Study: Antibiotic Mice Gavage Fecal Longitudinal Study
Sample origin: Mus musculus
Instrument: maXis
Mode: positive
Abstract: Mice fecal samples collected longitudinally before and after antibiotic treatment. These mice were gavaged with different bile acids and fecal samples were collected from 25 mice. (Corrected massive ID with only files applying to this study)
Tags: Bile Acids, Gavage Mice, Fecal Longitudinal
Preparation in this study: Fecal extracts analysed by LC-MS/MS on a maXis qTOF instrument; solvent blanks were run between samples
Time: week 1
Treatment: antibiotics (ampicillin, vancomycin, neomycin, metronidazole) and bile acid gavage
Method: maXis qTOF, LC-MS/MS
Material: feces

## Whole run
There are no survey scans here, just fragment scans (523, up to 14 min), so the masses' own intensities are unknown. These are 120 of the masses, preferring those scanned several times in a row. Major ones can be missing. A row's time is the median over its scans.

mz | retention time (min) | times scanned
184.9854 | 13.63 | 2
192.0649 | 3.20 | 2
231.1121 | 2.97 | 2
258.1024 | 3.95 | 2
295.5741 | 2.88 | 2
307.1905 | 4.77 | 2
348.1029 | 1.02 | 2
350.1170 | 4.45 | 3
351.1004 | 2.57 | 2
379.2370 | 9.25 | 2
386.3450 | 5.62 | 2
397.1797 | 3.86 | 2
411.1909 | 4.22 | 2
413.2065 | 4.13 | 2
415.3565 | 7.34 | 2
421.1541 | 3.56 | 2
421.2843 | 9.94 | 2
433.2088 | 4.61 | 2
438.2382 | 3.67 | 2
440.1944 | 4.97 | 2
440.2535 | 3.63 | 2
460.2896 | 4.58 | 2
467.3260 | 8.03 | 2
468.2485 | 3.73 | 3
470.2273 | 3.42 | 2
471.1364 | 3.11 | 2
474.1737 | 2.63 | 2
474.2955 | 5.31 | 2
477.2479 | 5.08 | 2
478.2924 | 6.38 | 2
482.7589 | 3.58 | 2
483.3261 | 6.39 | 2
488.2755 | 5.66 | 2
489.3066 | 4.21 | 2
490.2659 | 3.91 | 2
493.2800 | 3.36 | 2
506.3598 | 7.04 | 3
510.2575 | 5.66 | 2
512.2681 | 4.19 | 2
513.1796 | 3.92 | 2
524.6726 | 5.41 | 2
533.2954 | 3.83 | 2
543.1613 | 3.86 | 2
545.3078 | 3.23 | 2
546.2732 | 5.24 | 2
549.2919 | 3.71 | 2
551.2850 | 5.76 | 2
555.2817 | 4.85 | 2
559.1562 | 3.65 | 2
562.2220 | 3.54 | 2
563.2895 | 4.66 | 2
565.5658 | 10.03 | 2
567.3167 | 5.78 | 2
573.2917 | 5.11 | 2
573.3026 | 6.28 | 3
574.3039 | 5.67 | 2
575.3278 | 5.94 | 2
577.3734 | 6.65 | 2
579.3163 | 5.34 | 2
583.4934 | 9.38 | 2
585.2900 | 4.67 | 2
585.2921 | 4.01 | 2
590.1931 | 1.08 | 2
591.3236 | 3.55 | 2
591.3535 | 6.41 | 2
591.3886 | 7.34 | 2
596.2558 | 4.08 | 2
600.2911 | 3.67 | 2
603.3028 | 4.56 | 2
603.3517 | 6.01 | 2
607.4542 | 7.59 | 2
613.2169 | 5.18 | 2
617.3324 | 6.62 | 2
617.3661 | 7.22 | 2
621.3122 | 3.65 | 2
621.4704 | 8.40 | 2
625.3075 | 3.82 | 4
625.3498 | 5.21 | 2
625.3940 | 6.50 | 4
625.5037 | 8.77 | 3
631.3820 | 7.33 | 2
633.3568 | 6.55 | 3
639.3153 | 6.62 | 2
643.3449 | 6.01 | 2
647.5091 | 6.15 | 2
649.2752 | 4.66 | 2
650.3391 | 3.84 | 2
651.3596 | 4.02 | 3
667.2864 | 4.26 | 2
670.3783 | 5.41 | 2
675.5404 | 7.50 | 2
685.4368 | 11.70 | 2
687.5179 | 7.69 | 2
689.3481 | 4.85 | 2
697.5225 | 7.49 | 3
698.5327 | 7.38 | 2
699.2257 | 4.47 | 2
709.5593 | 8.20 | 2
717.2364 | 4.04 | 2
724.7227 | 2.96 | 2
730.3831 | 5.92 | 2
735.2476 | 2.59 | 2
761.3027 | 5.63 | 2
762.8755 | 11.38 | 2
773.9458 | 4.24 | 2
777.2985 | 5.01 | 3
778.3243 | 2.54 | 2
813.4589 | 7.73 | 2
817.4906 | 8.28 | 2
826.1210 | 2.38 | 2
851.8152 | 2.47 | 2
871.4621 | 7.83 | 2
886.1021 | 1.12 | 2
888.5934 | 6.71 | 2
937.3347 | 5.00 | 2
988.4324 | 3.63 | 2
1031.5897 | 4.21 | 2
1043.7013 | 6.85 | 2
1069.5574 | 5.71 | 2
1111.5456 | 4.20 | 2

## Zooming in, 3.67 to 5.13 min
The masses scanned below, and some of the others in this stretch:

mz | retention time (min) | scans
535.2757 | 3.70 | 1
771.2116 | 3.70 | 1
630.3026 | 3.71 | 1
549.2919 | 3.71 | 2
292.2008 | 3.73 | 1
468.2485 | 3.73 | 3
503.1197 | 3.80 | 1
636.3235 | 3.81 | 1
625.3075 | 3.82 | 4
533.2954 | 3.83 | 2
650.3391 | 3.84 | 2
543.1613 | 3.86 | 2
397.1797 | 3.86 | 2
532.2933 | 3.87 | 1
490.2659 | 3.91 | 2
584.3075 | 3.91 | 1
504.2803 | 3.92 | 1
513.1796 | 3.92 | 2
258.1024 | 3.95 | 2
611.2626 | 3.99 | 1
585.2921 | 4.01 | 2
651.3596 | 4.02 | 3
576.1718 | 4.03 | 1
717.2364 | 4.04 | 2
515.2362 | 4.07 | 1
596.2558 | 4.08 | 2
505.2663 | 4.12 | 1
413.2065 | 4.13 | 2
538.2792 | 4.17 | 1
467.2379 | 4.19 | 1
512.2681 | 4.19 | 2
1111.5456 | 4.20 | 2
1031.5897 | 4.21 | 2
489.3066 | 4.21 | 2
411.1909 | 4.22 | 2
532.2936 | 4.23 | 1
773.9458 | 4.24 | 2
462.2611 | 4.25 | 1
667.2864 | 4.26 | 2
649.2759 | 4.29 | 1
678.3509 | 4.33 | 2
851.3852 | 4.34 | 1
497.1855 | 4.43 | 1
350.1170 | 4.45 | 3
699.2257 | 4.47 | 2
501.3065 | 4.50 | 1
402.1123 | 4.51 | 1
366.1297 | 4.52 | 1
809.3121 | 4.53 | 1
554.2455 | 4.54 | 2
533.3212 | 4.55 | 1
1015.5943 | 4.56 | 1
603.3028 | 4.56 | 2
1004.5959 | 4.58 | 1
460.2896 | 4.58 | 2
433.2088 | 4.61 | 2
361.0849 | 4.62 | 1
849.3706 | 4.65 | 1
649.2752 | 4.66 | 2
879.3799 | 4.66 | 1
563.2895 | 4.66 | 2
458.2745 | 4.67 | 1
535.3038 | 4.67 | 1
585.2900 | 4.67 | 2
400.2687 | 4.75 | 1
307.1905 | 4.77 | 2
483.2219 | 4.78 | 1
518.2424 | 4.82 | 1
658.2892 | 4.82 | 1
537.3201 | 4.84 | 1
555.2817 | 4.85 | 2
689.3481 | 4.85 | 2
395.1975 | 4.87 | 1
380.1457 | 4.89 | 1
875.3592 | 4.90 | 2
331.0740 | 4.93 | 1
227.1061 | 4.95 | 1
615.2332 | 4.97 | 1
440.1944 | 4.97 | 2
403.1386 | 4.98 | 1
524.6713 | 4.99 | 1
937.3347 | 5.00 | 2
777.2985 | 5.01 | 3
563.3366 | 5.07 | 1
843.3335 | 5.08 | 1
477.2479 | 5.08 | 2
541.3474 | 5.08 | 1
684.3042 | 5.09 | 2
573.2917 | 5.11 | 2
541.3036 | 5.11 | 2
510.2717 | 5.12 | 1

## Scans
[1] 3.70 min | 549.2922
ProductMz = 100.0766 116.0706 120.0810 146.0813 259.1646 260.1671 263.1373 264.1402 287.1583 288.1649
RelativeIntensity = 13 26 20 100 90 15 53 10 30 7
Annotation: Tentative composition C27H41N4O8+. Confidence 0.63.
Peaks:
  287.1583: C13H23N2O5+
  263.1373: C14H19N2O3+
  259.1646: C12H23N2O4+
  146.0813: C6H12NO3+
  120.0810: C8H10N+
  116.0706: C5H10NO2+
  100.0766: C5H10NO+

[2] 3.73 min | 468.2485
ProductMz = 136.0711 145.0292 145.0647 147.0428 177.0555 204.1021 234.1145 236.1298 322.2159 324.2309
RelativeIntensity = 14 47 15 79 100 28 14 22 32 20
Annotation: C26H34N3O5+; most likely C26H33N3O5 as [M+H]+. No structure assigned. Confidence 0.83.
Possible structures for C26H33N3O5 [M+H]+ (probability):
  COc1cc(C=CC(=O)NCCCCNCCCNC(=O)C=Cc2ccc(O)cc2)ccc1O 0.14
  COc1cc(C=CC(=O)NCCCNCCCCNC(=O)C=Cc2ccc(O)cc2)ccc1O 0.05
  COc1cc(C=CC(=O)NCCCCN(CCCN)C(=O)C=Cc2ccc(O)cc2)ccc1O 0.04
  COc1cc(C=CC(=O)N(CCCN)CCCCNC(=O)C=Cc2ccc(O)cc2)ccc1O 0.04
  none of these 0.73
Peaks:
  324.2309: C22H30NO+
  322.2159: C22H28NO+
  236.1298: C16H16N2+•
  234.1145: C16H14N2+•
  204.1021: C12H14NO2+
  177.0555: C10H9O3+
  147.0428: C7H5N3O+•
  145.0647: C10H9O+
  145.0292: C9H5O2+
  136.0711: C3H10N3O3+

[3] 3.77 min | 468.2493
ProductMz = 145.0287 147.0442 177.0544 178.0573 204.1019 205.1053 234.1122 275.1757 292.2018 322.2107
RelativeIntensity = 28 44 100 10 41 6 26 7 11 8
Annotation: [M+H]+ of C26H33N3O5; a weak lead is COc1cc(C=CC(=O)NCCCCN(CCCN)C(=O)C=Cc2ccc(O)cc2)ccc1O or something close to it. Confidence 0.53. Likely class: Cinnamic acids and derivatives.
Possible structures for C26H33N3O5 [M+H]+ (probability):
  COc1cc(C=CC(=O)NCCCCN(CCCN)C(=O)C=Cc2ccc(O)cc2)ccc1O 0.12
  COc1cc(C=CC(=O)NCCCCNCCCNC(=O)C=Cc2ccc(O)cc2)ccc1O 0.11
  COc1cc(C=CC(=O)N(CCCCN)CCCNC(=O)C=Cc2ccc(O)cc2)ccc1O 0.10
  COc1cc(C=CC(=O)NCCCNCCCCNC(=O)C=Cc2ccc(O)cc2)ccc1O 0.05
  none of these 0.62
Peaks:
  322.2107: C17H28N3O3+
  292.2018: C16H26N3O2+
  275.1757: C16H23N2O2+
  234.1122: C13H16NO3+
  204.1019: C12H14NO2+
  177.0544: C10H9O3+
  147.0442: C9H7O2+
  145.0287: C9H5O2+

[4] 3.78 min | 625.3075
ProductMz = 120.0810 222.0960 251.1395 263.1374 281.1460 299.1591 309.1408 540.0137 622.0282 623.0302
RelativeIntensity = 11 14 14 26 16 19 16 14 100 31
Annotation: C29H45N4O11+; most likely C29H44N4O11 as [M+H]+. No structure assigned. Much of the strong signal is not assigned to this ion.

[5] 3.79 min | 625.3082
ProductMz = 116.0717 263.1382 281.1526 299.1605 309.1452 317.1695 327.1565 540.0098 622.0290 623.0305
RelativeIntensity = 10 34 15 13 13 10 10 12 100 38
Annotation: C29H45N4O11+; most likely C29H44N4O11 as [M+H]+. No structure assigned. Much of the strong signal is not assigned to this ion.

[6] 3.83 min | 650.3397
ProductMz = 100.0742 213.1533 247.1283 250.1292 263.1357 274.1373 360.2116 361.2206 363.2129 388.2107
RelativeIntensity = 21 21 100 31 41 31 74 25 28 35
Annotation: C31H48N5O10+; most likely C31H47N5O10 as [M+H]+. No structure assigned. Confidence 0.76.
Peaks:
  388.2107: C22H30NO5+
  363.2129: C16H31N2O7+
  361.2206: C18H33O7+
  360.2116: C16H30N3O6+
  263.1357: C9H19N4O5+
  247.1283: C10H19N2O5+

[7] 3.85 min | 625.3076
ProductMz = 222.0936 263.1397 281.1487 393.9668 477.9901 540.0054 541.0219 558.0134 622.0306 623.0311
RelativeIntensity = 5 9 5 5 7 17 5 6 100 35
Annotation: Tentative composition C29H45N4O11+. This scan alone may not settle the call. Much of the strong signal is not assigned to this ion.

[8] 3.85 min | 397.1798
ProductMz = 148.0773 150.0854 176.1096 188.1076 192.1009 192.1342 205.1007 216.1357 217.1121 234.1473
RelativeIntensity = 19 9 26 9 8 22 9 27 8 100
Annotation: C19H29N2O5S+; most likely C19H28N2O5S as [M+H]+. No structure assigned. Confidence 0.74.
Peaks:
  234.1473: C14H20NO2+
  192.1009: C11H14NO2+
  188.1076: C12H14NO+
  176.1096: C8H18NOS+

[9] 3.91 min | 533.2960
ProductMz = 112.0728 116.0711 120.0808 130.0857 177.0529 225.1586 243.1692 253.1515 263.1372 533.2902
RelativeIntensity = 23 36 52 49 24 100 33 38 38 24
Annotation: Tentative composition C27H41N4O7+. Confidence 0.73.
Peaks:
  533.2902: C27H41N4O7+ precursor
  263.1372: C14H19N2O3+
  253.1515: C8H21N4O5+
  243.1692: C12H23N2O3+
  225.1586: C12H21N2O2+
  177.0529: C8H7N3O2+•
  130.0857: C6H12NO2+
  120.0808: C8H10N+
  116.0711: C5H10NO2+

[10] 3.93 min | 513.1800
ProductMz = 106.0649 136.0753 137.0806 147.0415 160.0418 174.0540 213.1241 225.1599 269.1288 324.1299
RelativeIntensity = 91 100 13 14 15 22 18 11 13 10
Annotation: Small ions: 106.0649 C7H8N+.

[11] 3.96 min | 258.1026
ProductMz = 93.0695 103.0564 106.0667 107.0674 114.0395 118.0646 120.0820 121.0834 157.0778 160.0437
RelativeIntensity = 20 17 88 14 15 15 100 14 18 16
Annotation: Small ions: 118.0646 C8H8N+, 93.0695 C7H9+.

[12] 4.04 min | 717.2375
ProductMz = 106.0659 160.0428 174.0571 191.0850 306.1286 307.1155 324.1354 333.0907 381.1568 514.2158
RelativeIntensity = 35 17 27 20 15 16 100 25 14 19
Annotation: C32H41N6O9S2+; most likely C32H40N6O9S2 as [M+H]+. No structure assigned. Confidence 0.85. Likely class: Carboxylic acids and derivatives. This scan alone may not settle the call.
Possible structures for C32H40N6O9S2 [M+H]+ (probability):
  CC1(C)SC(CN(C(=O)O)C(=O)C(NC(=O)C(NC(=O)C(N)c2ccccc2)C2NC(C(=O)O)C(C)(C)S2)c2ccccc2)NC1C(=O)O 0.36
  CC1(C)SC(C(NC(=O)C(NC(=O)C(NC(=O)C(N)c2ccccc2)C2NC(C(=O)O)C(C)(C)S2)c2ccccc2)C(=O)O)NC1C(=O)O 0.15
  CC1(C)SC(CNC(=O)C(NC(=O)C(NC(=O)C(NC(=O)O)c2ccccc2)C2NC(C(=O)O)C(C)(C)S2)c2ccccc2)NC1C(=O)O (in silico) 0.03
  none of these 0.46
Peaks:
  160.0428: C6H10NO2S+
  106.0659: C7H8N+

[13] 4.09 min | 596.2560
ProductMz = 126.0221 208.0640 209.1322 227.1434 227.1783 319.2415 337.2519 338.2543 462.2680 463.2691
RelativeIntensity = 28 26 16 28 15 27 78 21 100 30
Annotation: [M+H]+ of C26H45NO10S2; a weak lead is 3-Sulfocholyltaurine, CC(CCC(=O)NCCS(=O)(=O)O)C1CCC2C3C(O)CC4CC(OS(=O)(=O)O)CCC4(C)C3CC(O)C12C or something close to it. Confidence 0.52. Likely class: Steroids and steroid derivatives.
Possible structures for C26H45NO10S2 [M+H]+ (probability):
  3-Sulfocholyltaurine, CC(CCC(=O)NCCS(=O)(=O)O)C1CCC2C3C(O)CC4CC(OS(=O)(=O)O)CCC4(C)C3CC(O)C12C 0.40
  CC(CCC(=O)NCCS(=O)(=O)O)C1CCC2C3C(OS(=O)(=O)O)CC4CC(O)CCC4(C)C3CC(O)C12C 0.13
  CC(CCC(=O)NCCS(=O)(=O)O)C1CCC2C3C(OS(=O)(=O)O)C(O)C4CC(O)CCC4(C)C3CCC12C 0.06
  none of these 0.41
Peaks:
  337.2519: C24H33O+
  319.2415: C24H31+
  227.1783: C17H23+
  227.1434: C16H19O+
  209.1322: C16H17+
  208.0640: C7H14NO4S+
  126.0221: C2H8NO3S+

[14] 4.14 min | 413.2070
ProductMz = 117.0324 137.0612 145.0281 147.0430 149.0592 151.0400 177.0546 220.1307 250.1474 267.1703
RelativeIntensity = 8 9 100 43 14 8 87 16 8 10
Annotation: C23H29N2O5+; most likely C23H28N2O5 as [M+H]+. No structure assigned. Confidence 0.83. Likely class: Cinnamic acids and derivatives.
Possible structures for C23H28N2O5 [M+H]+ (probability):
  COc1cc(C=CC(=O)NCCCCNC(=O)CCc2ccc(O)cc2)ccc1O (in silico) 0.15
  COc1cc(C=CC(=O)N(CCCCN)C(=O)CCc2ccc(O)cc2)ccc1O (in silico) 0.03
  none of these 0.82
Peaks:
  267.1703: C14H23N2O3+
  177.0546: C10H9O3+
  149.0592: C9H9O2+
  147.0430: C9H7O2+
  145.0281: C9H5O2+
  117.0324: C8H5O+

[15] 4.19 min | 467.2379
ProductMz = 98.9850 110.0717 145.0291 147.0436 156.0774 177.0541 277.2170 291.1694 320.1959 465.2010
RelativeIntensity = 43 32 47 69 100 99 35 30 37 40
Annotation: Unassigned.

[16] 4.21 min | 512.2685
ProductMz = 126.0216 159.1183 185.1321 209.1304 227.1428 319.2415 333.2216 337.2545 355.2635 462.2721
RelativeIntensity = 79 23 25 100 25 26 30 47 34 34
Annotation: Composition C26H42NO7S+; not identified further. Confidence 0.99. Likely class: Steroids and steroid derivatives.
Peaks:
  355.2635: C24H35O2+
  333.2216: C24H29O+
  319.2415: C24H31+
  227.1428: C16H19O+
  185.1321: C14H17+
  126.0216: C2H8NO3S+

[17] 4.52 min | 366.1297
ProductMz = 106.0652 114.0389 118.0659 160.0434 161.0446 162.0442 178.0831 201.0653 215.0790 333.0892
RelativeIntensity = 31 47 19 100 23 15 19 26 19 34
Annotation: Small ions: 118.0659 C8H8N+, 106.0652 C7H8N+.

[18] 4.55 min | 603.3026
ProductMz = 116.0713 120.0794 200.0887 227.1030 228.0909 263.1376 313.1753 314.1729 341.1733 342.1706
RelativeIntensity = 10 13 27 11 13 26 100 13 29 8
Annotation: C30H43N4O9+; most likely C30H42N4O9 as [M+H]+. No structure assigned. This scan alone may not settle the call. Confidence 0.88.
Peaks:
  342.1706: C20H24NO4+
  341.1733: C21H25O4+
  313.1753: C15H25N2O5+
  263.1376: C14H19N2O3+
  227.1030: C10H15N2O4+
  200.0887: C4H14N3O6+
  116.0713: C5H10NO2+

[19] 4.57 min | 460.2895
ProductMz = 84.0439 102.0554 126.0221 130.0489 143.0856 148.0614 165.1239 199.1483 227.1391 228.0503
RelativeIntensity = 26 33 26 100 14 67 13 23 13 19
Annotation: Tentative composition C23H42NO8+. This scan alone may not settle the call. Confidence 0.88.
Peaks:
  228.0503: C9H10NO6+
  199.1483: C15H19+
  143.0856: C11H11+
  130.0489: C5H8NO3+
  102.0554: C4H8NO2+
  84.0439: C4H6NO+

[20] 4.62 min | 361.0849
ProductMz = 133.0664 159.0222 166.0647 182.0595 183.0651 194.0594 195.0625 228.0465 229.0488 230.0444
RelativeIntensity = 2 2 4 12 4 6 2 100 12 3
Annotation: C17H17N2O5S+; most likely C17H16N2O5S as [M+H]+. No structure assigned. Confidence 0.79.
Peaks:
  228.0465: C13H10NOS+
  194.0594: C13H8NO+
  182.0595: C12H8NO+

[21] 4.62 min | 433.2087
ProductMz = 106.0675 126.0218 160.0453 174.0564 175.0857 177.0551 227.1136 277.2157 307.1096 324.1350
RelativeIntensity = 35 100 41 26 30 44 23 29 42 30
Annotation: Unassigned.

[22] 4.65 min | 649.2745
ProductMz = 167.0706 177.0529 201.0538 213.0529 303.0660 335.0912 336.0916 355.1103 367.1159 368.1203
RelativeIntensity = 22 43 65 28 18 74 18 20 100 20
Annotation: C35H41N2O10+; most likely C35H40N2O10 as [M+H]+. No structure assigned. Confidence 0.84.
Possible structures for C35H40N2O10 [M+H]+ (probability):
  COc1cc(C=CC(=O)NCCCCNC(=O)C=Cc2cc(OC)c3c(c2)C(CO)C(c2cc(OC)c(O)c(OC)c2)O3)ccc1O (in silico) 0.10
  none of these 0.90
Peaks:
  367.1159: C21H19O6+
  355.1103: C27H15O+
  335.0912: C20H15O5+
  303.0660: C19H11O4+
  201.0538: C12H9O3+
  167.0706: C9H11O3+

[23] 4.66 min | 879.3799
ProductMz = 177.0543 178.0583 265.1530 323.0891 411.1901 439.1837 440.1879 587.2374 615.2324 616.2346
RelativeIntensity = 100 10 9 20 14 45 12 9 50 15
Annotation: C48H55N4O12+; most likely C48H54N4O12 as [M+H]+. No structure assigned. Confidence 0.74.
Peaks:
  411.1901: C23H27N2O5+
  265.1530: C14H21N2O3+
  177.0543: C10H9O3+

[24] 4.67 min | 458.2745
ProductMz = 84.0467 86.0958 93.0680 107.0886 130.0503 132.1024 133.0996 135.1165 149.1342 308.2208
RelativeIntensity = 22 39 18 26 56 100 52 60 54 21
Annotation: Composition C23H40NO8+; not identified further. Confidence 0.96. Likely class: Carboxylic acids and derivatives. This scan alone may not settle the call.
Peaks:
  308.2208: C18H30NO3+
  135.1165: C10H15+
  132.1024: C6H14NO2+
  130.0503: C5H8NO3+
  86.0958: C5H12N+

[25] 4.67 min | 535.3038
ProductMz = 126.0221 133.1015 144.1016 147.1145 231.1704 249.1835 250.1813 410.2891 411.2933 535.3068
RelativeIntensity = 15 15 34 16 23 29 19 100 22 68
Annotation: C25H47N2O8S+; most likely C25H46N2O8S as [M+H]+. No structure assigned. This scan alone may not settle the call. Confidence 0.76.
Possible structures for C25H46N2O8S [M+H]+ (probability):
  C[N+](C)(C)CC(CC(=O)[O-])OC(=O)CCCCCCCC=CCCCCCC(=O)NCCS(=O)(=O)O (in silico) 0.16
  none of these 0.84
Peaks:
  535.3068: C25H47N2O8S+ precursor
  410.2891: C23H40NO5+
  250.1813: C15H24NO2+
  249.1835: C16H25O2+
  231.1704: C11H23N2O3+
  144.1016: C7H14NO2+
  133.1015: C10H13+
  126.0221: C2H8NO3S+

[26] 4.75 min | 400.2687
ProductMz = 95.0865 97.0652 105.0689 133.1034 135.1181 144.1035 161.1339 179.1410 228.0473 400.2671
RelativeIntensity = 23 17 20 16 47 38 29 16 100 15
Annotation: Tentative composition C21H38NO6+. This scan alone may not settle the call.

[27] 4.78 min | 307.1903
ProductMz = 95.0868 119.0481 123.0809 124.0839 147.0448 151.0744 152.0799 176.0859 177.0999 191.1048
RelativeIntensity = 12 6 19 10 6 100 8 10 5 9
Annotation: C18H27O4+; most likely C18H26O4 as [M+H]+. No structure assigned. This scan alone may not settle the call. Confidence 0.74.
Possible structures for C18H26O4 [M+H]+ (probability):
  5'-Carboxy-gamma-chromanol, Cc1c(O)cc2c(c1C)OC(C)(CCCC(C)C(=O)O)CC2 0.29
  none of these 0.71
Peaks:
  151.0744: C9H11O2+
  147.0448: C9H7O2+
  123.0809: C8H11O+
  119.0481: C8H7O+

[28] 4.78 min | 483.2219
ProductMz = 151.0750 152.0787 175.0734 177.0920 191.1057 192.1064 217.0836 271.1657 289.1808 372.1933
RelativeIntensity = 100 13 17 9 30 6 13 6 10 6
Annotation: C24H35O10+; most likely C24H34O10 as [M+H]+. No structure assigned. Confidence 0.88.
Peaks:
  289.1808: C18H25O3+
  191.1057: C12H15O2+
  151.0750: C9H11O2+

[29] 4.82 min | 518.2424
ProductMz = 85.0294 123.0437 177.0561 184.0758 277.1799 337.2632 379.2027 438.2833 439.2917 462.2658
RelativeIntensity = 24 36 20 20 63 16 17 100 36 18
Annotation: C24H40NO9S+; most likely C24H39NO9S as [M+H]+. No structure assigned. This scan alone may not settle the call. Confidence 0.75.
Possible structures for C24H39NO9S [M+H]+ (probability):
  C[N+](C)(C)CC(CC(=O)[O-])OC(=O)CCCCCCCCCCc1cc(O)cc(OS(=O)(=O)O)c1 (in silico) 0.16
  none of these 0.84
Peaks:
  438.2833: C24H40NO6+ (SO3 lost)
  277.1799: C17H25O3+
  184.0758: C12H10NO+
  177.0561: C13H7N+•
  123.0437: C7H7O2+

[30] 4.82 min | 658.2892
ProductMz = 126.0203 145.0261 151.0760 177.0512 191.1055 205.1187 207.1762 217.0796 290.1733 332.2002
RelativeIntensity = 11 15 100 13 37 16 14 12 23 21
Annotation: Small ions: 151.0760 C9H11O2+.

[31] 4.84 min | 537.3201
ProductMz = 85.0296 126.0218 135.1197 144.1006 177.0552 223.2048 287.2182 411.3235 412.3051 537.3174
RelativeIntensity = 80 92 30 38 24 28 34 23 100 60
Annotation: C25H49N2O8S+; most likely C25H48N2O8S as [M+H]+. No structure assigned. Confidence 0.88. Likely class: Fatty Acyls. This scan alone may not settle the call.
Possible structures for C25H48N2O8S [M+H]+ (probability):
  C[N+](C)(C)CC(CC(=O)[O-])OC(=O)CCCCCCCCCCCCCCC(=O)NCCS(=O)(=O)O (in silico) 0.18
  none of these 0.82
Peaks:
  537.3174: C25H49N2O8S+ precursor
  412.3051: C23H42NO5+
  411.3235: C23H43N2O4+
  223.2048: C15H27O+
  177.0552: C10H9O3+
  126.0218: C2H8NO3S+

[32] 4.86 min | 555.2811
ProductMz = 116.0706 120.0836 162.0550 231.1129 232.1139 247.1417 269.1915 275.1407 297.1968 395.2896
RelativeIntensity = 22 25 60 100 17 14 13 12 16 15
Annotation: C29H39N4O7+; most likely C29H38N4O7 as [M+H]+. No structure assigned. This scan alone may not settle the call. Confidence 0.81.
Possible structures for C29H38N4O7 [M+H]+ (probability):
  CC(C)CC(N)C(=O)NC(C(=O)NC(Cc1ccccc1)C(=O)N1CCCC1C(=O)O)C(O)c1ccc(O)cc1 (in silico) 0.11
  none of these 0.89
Peaks:
  297.1968: C19H25N2O+
  275.1407: C18H17N3+•
  231.1129: C13H15N2O2+
  162.0550: C9H8NO2+
  116.0706: C5H10NO2+

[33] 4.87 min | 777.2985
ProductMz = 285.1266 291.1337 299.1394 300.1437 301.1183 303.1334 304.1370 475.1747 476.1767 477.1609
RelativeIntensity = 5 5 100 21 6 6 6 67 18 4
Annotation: Tentative composition C39H45N4O13+. Confidence 0.73.
Peaks:
  303.1334: C16H19N2O4+
  301.1183: C16H17N2O4+
  299.1394: C17H19N2O3+
  291.1337: C15H19N2O4+
  285.1266: C21H17O+

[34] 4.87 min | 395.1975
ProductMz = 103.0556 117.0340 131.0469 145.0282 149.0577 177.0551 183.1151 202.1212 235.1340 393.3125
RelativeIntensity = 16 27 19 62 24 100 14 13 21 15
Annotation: Tentative composition C23H27N2O4+. Confidence 0.55.
Peaks:
  235.1340: C14H19O3+
  202.1212: C13H16NO+
  177.0551: C10H9O3+
  145.0282: C9H5O2+
  117.0340: C8H5O+

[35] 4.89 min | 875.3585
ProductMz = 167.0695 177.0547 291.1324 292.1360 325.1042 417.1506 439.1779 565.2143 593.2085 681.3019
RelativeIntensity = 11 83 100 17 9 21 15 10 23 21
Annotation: Tentative composition C46H55N2O15+. Confidence 0.53.
Peaks:
  593.2085: C28H35NO13+•
  325.1042: C14H17N2O7+
  291.1324: C15H19N2O4+
  177.0547: C10H9O3+
  167.0695: C9H11O3+

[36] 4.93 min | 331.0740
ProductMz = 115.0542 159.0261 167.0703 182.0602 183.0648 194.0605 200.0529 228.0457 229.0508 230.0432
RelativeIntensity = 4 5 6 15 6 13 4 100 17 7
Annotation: Tentative composition C16H15N2O4S+. Confidence 0.64.
Peaks:
  230.0432: C12H8NO4+
  194.0605: C13H8NO+
  182.0602: C12H8NO+
  167.0703: C9H11O3+
  159.0261: C10H7S+

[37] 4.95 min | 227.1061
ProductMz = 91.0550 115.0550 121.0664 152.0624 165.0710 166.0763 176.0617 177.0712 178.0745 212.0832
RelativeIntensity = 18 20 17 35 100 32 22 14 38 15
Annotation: Composition C15H15O2+; not identified further. This scan alone may not settle the call.

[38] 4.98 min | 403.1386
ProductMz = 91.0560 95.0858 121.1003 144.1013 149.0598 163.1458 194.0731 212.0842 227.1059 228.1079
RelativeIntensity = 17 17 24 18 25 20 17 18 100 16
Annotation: Tentative composition C21H23O8+. Confidence 0.90.
Peaks:
  227.1059: C15H15O2+
  212.0842: C14H12O2+•
  194.0731: C14H10O+•
  149.0598: C9H9O2+
  121.1003: C9H13+
  95.0858: C7H11+

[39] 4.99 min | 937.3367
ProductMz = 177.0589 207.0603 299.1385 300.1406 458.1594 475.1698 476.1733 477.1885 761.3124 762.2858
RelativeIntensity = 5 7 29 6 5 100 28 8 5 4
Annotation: [M+H]+ of C45H52N4O18; a weak lead is Bilirubin diglucuronide, C=CC1=C(C)C(=Cc2[nH]c(Cc3[nH]c(C=C4NC(=O)C(C)=C4C=C)c(C)c3CCC(=O)OC3OC(C(=O)O)C(O)C(O)C3O)c(CCC(=O)OC3OC(C(=O)O)C(O)C(O)C3O)c2C)NC1=O or something close to it. Confidence 0.52. Likely class: Tetrapyrroles and derivatives.
Possible structures for C45H52N4O18 [M+H]+ (probability):
  Bilirubin diglucuronide, C=CC1=C(C)C(=Cc2[nH]c(Cc3[nH]c(C=C4NC(=O)C(C)=C4C=C)c(C)c3CCC(=O)OC3OC(C(=O)O)C(O)C(O)C3O)c(CCC(=O)OC3OC(C(=O)O)C(O)C(O)C3O)c2C)NC1=O 0.29
  C=CC1=C(C)C(OC(=O)C2OC(O)C(O)C(O)C2O)=NC1=Cc1[nH]c(Cc2[nH]c(C=C3N=C(OC(=O)C4OC(O)C(O)C(O)C4O)C(C=C)=C3C)c(C)c2CCC(=O)O)c(CCC(=O)O)c1C 0.04
  none of these 0.67
Peaks:
  299.1385: C17H19N2O3+
  207.0603: C6H11N2O6+

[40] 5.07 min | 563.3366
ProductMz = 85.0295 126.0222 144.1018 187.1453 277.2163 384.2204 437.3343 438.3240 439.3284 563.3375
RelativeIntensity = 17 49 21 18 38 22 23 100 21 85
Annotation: Tentative composition C27H51N2O8S+. This scan alone may not settle the call. Confidence 0.68.
Possible structures for C27H50N2O8S [M+H]+ (probability):
  C[N+](C)(C)CC(CC(=O)[O-])OC(=O)CCCCCCCC=CCCCCCCCC(=O)NCCS(=O)(=O)O (in silico) 0.11
  none of these 0.89
Peaks:
  563.3375: C27H51N2O8S+ precursor
  438.3240: C22H48NO5S+
  384.2204: C20H34NO4S+
  277.2163: C18H29O2+
  144.1018: C7H14NO2+
  126.0222: C2H8NO3S+

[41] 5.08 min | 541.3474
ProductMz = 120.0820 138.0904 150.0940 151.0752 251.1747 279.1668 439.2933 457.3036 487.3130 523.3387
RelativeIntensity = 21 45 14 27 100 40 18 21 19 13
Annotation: Tentative composition C28H49N2O8+. Confidence 0.64.
Peaks:
  523.3387: C28H47N2O7+ (H2O lost)
  487.3130: C25H45NO8+•
  439.2933: C27H39N2O3+
  251.1747: C14H23N2O2+
  151.0752: C9H11O2+
  138.0904: C8H12NO+

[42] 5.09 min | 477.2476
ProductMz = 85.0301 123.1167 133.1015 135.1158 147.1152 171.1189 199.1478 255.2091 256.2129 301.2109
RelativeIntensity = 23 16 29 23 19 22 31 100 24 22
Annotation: Small ions: 133.1015 C10H13+, 123.1167 C9H15+.

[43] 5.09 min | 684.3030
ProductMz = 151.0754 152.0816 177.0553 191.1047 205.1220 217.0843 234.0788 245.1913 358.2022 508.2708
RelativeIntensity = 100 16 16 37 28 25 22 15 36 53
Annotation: Tentative composition C33H50NO12S+. Confidence 0.58.
Possible structures for C33H49NO12S [M+H]+ (probability):
  CC(=CCCC1(C)CCc2cc(OC3OC(C(=O)O)C(O)C(O)C3O)c(C)c(C)c2O1)CCC=C(C)CCC(=O)NCCS(=O)(=O)O (in silico) 0.14
  none of these 0.86
Peaks:
  508.2708: C27H42NO6S+
  245.1913: C17H25O+
  234.0788: C9H16NO4S+
  205.1220: C13H17O2+
  177.0553: C10H9O3+
  151.0754: C9H11O2+

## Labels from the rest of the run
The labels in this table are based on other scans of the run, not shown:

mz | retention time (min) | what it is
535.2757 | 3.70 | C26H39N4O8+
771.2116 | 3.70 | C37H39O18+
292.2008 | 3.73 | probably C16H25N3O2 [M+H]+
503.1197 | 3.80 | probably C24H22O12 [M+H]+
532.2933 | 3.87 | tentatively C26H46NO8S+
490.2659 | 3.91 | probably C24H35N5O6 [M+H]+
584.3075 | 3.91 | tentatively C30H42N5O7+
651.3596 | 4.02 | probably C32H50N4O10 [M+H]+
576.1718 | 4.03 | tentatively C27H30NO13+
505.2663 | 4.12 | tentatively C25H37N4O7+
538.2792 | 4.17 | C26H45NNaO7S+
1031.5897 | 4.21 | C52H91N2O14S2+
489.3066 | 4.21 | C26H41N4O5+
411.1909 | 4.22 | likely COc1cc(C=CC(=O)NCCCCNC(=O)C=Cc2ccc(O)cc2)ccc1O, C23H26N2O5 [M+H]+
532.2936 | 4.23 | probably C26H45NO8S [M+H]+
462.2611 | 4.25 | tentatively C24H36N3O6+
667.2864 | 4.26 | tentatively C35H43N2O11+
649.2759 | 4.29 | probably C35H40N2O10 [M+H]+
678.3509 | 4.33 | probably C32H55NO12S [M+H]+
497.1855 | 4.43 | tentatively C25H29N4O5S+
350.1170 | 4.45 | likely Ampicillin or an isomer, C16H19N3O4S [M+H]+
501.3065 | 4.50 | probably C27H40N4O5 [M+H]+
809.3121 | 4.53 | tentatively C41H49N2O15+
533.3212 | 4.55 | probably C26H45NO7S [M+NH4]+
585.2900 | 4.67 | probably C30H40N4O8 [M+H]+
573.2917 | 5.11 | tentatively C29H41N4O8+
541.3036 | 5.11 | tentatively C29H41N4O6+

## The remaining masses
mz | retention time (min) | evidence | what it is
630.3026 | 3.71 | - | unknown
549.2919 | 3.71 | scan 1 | tentatively C27H41N4O8+
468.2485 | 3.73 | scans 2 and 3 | tentatively COc1cc(C=CC(=O)NCCCCN(CCCN)C(=O)C=Cc2ccc(O)cc2)ccc1O or an isomer, C26H33N3O5 [M+H]+
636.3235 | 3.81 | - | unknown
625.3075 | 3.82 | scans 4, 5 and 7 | probably C29H44N4O11 [M+H]+ (the spectrum may be mixed)
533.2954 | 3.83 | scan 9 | tentatively C27H41N4O7+
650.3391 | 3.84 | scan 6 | probably C31H47N5O10 [M+H]+
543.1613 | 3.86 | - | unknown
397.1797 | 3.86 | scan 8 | probably C19H28N2O5S [M+H]+
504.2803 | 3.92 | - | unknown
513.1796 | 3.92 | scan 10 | unknown
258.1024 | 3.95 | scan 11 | unknown
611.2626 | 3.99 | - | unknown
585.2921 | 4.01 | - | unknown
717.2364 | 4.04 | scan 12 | probably C32H40N6O9S2 [M+H]+
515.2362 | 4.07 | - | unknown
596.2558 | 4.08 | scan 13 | tentatively 3-Sulfocholyltaurine or an isomer, C26H45NO10S2 [M+H]+
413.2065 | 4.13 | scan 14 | probably C23H28N2O5 [M+H]+
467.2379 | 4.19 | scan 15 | unknown
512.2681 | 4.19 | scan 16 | C26H42NO7S+
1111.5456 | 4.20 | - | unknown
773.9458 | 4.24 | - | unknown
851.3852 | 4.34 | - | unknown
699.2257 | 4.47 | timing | probably [2M+H]+ of the molecule that gives 350.1170 (likely Ampicillin or an isomer)
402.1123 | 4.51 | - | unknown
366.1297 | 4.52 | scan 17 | unknown
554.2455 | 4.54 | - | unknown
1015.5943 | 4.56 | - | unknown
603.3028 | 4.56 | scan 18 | probably C30H42N4O9 [M+H]+
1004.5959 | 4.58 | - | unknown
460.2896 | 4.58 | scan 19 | tentatively C23H42NO8+
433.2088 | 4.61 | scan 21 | unknown
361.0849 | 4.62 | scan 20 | probably C17H16N2O5S [M+H]+
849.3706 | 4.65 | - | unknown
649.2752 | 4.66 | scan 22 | probably C35H40N2O10 [M+H]+
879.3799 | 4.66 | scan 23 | probably C48H54N4O12 [M+H]+
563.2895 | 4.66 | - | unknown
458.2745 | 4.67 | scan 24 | probably C23H40NO8+
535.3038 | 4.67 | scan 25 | probably C25H46N2O8S [M+H]+
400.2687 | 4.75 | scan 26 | tentatively C21H38NO6+
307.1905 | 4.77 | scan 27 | probably C18H26O4 [M+H]+
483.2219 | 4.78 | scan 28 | probably C24H34O10 [M+H]+
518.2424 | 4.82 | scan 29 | probably C24H39NO9S [M+H]+
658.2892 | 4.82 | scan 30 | unknown
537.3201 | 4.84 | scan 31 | probably C25H48N2O8S [M+H]+
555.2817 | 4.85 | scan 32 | probably C29H38N4O7 [M+H]+
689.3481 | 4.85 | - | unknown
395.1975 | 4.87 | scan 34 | tentatively C23H27N2O4+
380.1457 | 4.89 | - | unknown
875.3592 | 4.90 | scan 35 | tentatively C46H55N2O15+
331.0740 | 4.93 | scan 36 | tentatively C16H15N2O4S+
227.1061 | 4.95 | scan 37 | probably C15H15O2+
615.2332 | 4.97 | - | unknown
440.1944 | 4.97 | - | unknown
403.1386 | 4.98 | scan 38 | tentatively C21H23O8+
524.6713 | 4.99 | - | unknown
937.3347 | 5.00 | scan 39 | tentatively Bilirubin diglucuronide or an isomer, C45H52N4O18 [M+H]+
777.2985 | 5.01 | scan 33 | tentatively C39H45N4O13+
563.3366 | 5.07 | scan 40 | tentatively C27H51N2O8S+
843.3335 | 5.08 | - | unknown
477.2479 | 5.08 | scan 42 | unknown
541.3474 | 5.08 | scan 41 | tentatively C28H49N2O8+
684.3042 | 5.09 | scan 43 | tentatively C33H50NO12S+
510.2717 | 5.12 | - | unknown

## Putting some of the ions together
- At 4.45 min, 2 masses probably come from one molecule, likely Ampicillin or an isomer (C16H19N3O4S): 350.1170 [M+H]+ and 699.2257 [2M+H]+.